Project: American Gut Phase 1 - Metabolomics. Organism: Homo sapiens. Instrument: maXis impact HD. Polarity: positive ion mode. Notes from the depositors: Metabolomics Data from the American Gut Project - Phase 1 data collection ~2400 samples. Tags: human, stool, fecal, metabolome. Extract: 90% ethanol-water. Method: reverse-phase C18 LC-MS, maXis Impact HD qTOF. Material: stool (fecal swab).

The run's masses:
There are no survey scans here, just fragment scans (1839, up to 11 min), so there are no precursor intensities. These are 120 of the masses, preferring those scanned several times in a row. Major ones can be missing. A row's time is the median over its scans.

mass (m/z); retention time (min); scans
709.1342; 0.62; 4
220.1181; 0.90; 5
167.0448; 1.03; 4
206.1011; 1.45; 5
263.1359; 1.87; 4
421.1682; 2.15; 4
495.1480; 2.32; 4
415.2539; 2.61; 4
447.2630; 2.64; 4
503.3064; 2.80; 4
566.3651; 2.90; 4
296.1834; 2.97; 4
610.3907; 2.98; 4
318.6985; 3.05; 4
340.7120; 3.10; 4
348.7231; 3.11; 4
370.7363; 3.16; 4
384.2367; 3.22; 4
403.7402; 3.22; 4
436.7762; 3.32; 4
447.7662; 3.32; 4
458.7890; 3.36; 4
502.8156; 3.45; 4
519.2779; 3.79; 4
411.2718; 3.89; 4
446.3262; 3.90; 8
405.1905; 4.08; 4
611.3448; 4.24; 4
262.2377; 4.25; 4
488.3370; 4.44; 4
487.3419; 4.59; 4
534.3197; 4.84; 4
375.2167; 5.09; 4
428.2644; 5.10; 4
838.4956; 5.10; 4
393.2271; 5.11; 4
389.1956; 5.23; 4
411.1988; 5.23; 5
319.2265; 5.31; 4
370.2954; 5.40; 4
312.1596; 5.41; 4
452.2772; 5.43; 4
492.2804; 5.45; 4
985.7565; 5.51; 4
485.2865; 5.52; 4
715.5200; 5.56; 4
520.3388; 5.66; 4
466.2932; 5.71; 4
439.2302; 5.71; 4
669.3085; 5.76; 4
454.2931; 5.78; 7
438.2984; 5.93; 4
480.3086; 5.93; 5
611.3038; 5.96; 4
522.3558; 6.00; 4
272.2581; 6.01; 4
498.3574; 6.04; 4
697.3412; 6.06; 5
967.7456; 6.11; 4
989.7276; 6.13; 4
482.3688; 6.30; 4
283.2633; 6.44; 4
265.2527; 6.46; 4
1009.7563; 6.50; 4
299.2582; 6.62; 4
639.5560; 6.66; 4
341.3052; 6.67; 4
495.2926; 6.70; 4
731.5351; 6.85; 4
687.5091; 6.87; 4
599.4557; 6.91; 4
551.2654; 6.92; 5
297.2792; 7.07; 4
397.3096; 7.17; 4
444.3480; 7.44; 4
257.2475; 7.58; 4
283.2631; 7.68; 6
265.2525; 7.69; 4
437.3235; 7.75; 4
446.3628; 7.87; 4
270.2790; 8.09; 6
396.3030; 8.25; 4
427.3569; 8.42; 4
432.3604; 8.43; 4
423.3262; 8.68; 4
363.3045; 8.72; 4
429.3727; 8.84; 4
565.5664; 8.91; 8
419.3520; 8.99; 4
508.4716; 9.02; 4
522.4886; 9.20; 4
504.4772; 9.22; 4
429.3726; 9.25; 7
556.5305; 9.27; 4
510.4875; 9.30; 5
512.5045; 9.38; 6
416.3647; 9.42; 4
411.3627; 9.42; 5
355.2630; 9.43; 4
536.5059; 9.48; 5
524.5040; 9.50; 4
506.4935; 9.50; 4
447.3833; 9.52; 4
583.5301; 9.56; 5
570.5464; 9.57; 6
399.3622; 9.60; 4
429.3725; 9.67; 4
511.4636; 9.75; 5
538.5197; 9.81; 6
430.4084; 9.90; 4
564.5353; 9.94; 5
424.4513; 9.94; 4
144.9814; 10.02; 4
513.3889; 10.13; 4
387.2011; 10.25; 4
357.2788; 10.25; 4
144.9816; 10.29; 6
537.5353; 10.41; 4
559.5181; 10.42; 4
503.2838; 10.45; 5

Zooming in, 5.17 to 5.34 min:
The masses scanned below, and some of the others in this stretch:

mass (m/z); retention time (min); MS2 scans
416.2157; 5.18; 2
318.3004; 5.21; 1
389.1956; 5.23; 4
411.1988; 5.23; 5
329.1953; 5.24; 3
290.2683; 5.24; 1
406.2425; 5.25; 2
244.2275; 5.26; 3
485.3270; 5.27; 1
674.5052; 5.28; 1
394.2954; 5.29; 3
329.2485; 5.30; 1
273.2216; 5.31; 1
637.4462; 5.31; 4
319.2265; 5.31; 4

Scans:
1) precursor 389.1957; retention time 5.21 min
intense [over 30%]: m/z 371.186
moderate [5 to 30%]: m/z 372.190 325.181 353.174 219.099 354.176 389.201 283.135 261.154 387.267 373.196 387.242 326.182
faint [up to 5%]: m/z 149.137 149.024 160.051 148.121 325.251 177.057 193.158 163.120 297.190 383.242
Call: Losses from the precursor: H2O to 371.186, 2 H2O to 353.174, CH2O2 + H2O to 325.181.

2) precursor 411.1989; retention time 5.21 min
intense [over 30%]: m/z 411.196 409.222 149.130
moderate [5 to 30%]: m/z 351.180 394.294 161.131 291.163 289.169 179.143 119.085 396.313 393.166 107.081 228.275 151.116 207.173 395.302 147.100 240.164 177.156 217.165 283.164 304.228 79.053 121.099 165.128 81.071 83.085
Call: Ion formula probably C19H32NaO8+.

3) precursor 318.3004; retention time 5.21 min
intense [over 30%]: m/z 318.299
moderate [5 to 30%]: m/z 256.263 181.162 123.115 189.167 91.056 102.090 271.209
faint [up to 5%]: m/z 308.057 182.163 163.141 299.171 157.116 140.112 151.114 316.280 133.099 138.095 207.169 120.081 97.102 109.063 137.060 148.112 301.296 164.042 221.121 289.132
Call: The ion is C18H40NO3+.

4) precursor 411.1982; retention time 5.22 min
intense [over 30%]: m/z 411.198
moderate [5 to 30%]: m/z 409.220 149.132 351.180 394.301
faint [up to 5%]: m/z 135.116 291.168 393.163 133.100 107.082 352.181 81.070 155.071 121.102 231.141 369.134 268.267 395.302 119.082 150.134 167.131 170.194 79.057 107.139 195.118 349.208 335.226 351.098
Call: Ion formula probably C19H32NaO8+.

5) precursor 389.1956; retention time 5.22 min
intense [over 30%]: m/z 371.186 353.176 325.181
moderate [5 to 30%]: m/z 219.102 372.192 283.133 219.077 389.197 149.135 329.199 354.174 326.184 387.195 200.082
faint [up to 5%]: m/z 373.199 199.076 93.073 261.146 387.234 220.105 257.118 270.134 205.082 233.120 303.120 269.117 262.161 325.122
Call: Ion C22H29O6+, likely [M+H]+ of C22H28O6; structure open.
Ranked candidates for C22H28O6 [M+H]+: 0.07 C=C(C)C1CCC(C)=CC1c1c(O)cc(CCCCC(=O)O)c(C(=O)O)c1O; 0.04 CCCCCc1cc2c(c(O)c1C(=O)O)C1C=C(C(=O)O)CCC1C(C)(C)O2 (in silico); 0.03 C=C(C)C1CCC(C(=O)O)=CC1c1c(O)cc(CCCCC)c(C(=O)O)c1O (in silico); 0.86 something else
Annotated peaks: 371.186 C22H27O5+ (loss of H2O); 353.176 C22H25O4+ (loss of 2 H2O); 325.181 C21H25O3+ (loss of CH2O2 + H2O); 283.133 C18H19O3+; 257.118 C16H17O3+; 219.102 C13H15O3+; 199.076 C13H11O2+

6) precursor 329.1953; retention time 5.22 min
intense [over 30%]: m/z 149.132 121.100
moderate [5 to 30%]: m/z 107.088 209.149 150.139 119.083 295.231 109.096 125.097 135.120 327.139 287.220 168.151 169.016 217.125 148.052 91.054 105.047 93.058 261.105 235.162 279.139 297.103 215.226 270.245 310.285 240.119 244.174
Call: The ion is C17H29O6+. A better scan would help confirm this.
Annotated peaks: 149.132 C11H17+; 91.054 C7H7+

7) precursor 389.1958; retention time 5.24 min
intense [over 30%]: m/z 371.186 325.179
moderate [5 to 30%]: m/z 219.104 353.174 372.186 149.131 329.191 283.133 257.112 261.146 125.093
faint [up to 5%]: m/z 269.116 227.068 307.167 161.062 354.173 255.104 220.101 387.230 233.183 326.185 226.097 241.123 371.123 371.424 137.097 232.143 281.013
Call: Level 4: C20H25FN4O3 | [M+H]+.
Annotated peaks: 371.186 C20H24FN4O2+ (loss of H2O); 353.174 C20H23N3O3+•; 283.133 C18H19O3+; 269.116 C17H17O3+; 255.104 C14H12FN4+; 219.104 C11H12FN4+; 161.062 C7H10FO3+

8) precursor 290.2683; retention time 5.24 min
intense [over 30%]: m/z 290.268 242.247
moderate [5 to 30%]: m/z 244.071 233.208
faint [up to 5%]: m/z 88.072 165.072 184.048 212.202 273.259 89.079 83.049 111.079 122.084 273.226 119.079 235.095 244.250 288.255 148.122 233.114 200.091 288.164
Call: Ion formula probably C16H36NO3+. A better scan would help confirm this.
Annotated peaks: 290.268 C16H36NO3+ (precursor); 242.247 C15H32NO+ (loss of CH4O2); 111.079 C7H11O+; 83.049 C5H7O+

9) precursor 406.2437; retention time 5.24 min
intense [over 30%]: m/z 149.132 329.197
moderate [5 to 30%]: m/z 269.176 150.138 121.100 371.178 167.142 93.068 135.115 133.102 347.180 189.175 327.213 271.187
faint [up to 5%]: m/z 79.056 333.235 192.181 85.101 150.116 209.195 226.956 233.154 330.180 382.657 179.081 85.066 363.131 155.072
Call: Ion formula probably C19H36NO8+. A better scan would help confirm this.
Annotated peaks: 329.197 C17H29O6+ (loss of C2H7NO2); 269.176 C15H25O4+; 167.142 C11H19O+; 149.132 C11H17+; 133.102 C10H13+; 121.100 C9H13+; 85.101 C6H13+; 85.066 C5H9O+

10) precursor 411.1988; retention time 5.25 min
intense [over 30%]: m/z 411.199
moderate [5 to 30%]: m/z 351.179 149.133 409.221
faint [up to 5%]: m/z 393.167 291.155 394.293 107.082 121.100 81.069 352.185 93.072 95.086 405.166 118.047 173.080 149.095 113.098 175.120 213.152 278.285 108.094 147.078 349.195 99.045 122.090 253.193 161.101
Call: The ion is C19H32NaO8+.
Annotated peaks: 411.199 C19H32NaO8+ (precursor); 291.155 C15H24NaO4+; 173.080 C8H13O4+; 149.133 C11H17+; 149.095 C10H13O+; 147.078 C8H12NaO+; 95.086 C7H11+; 81.069 C6H9+

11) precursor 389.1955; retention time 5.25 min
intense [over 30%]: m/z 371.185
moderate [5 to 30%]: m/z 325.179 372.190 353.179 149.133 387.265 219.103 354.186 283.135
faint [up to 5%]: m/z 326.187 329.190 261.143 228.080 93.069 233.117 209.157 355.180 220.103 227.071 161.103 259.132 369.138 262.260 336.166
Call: Ion C22H29O6+, likely [M+H]+ of C22H28O6; structure open.
Ranked candidates for C22H28O6 [M+H]+: 0.07 C=C(C)C1CCC(C)=CC1c1c(O)cc(CCCCC(=O)O)c(C(=O)O)c1O; 0.04 CCCCCc1cc2c(c(O)c1C(=O)O)C1C=C(C(=O)O)CCC1C(C)(C)O2 (in silico); 0.03 C=C(C)C1CCC(C(=O)O)=CC1c1c(O)cc(CCCCC)c(C(=O)O)c1O (in silico); 0.86 something else
Annotated peaks: 371.185 C22H27O5+ (loss of H2O); 325.179 C21H25O3+ (loss of CH2O2 + H2O); 149.133 C11H17+; 93.069 C7H9+

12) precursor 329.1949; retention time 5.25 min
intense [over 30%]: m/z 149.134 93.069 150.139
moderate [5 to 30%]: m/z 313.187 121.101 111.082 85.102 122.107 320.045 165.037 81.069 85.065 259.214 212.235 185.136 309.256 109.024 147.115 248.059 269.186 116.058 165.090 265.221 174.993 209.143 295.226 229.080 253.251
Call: The ion is C17H29O6+. A better scan would help confirm this. Some main peaks are unassigned, so the spectrum may be mixed.

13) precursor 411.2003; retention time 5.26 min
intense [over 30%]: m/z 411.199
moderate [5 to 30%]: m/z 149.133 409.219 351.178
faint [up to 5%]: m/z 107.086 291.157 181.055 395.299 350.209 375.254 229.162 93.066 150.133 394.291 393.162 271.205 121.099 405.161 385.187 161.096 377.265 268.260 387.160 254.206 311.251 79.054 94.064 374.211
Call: Ion C19H32NaO8+, likely [M+Na]+ of C19H32O8; structure open. A better scan would help confirm this.
Annotated peaks: 411.199 C19H32NaO8+ (precursor); 351.178 C17H28NaO6+ (loss of C2H4O2); 271.205 C17H28NaO+; 161.096 C11H13O+; 149.133 C11H17+; 107.086 C8H11+; 79.054 C6H7+

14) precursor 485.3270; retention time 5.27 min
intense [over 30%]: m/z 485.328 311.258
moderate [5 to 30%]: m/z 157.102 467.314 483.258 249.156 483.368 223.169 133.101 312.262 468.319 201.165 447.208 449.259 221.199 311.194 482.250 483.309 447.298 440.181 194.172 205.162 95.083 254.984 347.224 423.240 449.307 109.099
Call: The ion is C30H45O5+.

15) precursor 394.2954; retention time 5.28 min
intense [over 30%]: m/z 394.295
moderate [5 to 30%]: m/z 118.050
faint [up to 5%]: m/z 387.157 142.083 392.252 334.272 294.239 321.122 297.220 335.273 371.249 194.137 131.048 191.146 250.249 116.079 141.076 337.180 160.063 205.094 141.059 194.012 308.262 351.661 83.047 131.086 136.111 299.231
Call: Ion formula probably C23H40NO4+. A better scan would help confirm this.

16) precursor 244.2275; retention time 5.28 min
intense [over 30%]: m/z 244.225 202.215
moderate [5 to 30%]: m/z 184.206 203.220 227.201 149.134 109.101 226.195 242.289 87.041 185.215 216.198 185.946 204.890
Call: Losses from the precursor: NH3 to 227.201, C2H4O2 to 184.206.

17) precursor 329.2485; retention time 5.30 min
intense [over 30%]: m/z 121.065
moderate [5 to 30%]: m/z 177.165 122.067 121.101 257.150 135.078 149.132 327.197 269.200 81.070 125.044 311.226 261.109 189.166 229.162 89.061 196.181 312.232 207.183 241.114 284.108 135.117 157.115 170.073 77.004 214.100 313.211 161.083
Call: Ion formula probably C22H33O2+.

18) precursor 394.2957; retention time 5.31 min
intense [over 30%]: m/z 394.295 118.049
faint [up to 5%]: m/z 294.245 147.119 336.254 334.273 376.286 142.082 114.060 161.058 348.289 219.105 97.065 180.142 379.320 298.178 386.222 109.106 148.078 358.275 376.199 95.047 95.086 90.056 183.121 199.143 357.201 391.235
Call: The ion is C23H40NO4+.
Annotated peaks: 394.295 C23H40NO4+ (precursor); 376.286 C23H38NO3+ (loss of H2O); 348.289 C22H38NO2+ (loss of CH2O2); 336.254 C20H34NO3+ (loss of C3H6O); 334.273 C21H36NO2+ (loss of C2H4O2); 118.049 C4H8NO3+; 97.065 C6H9O+

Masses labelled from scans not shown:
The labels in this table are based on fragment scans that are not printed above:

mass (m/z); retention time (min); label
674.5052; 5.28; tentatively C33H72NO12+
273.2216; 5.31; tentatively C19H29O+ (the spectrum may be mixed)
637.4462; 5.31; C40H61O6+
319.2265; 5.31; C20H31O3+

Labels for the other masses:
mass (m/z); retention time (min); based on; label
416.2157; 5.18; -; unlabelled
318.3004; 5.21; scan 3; probably C18H40NO3+
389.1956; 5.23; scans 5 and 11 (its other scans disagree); probably C22H28O6 [M+H]+
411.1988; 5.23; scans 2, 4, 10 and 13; probably C19H32O8 [M+Na]+
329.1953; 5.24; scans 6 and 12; probably C17H29O6+
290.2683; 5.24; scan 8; tentatively C16H36NO3+
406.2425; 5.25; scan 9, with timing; probably [M+NH4]+ of the molecule that gives 411.1988 (C19H32O8)
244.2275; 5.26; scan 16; unlabelled
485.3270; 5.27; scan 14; probably C30H45O5+
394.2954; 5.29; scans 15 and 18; tentatively C23H40NO4+
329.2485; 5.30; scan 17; tentatively C22H33O2+

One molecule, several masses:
- At 5.23 min, 2 masses probably come from one molecule, C19H32O8: 411.1988 [M+Na]+ and 406.2425 [M+NH4]+.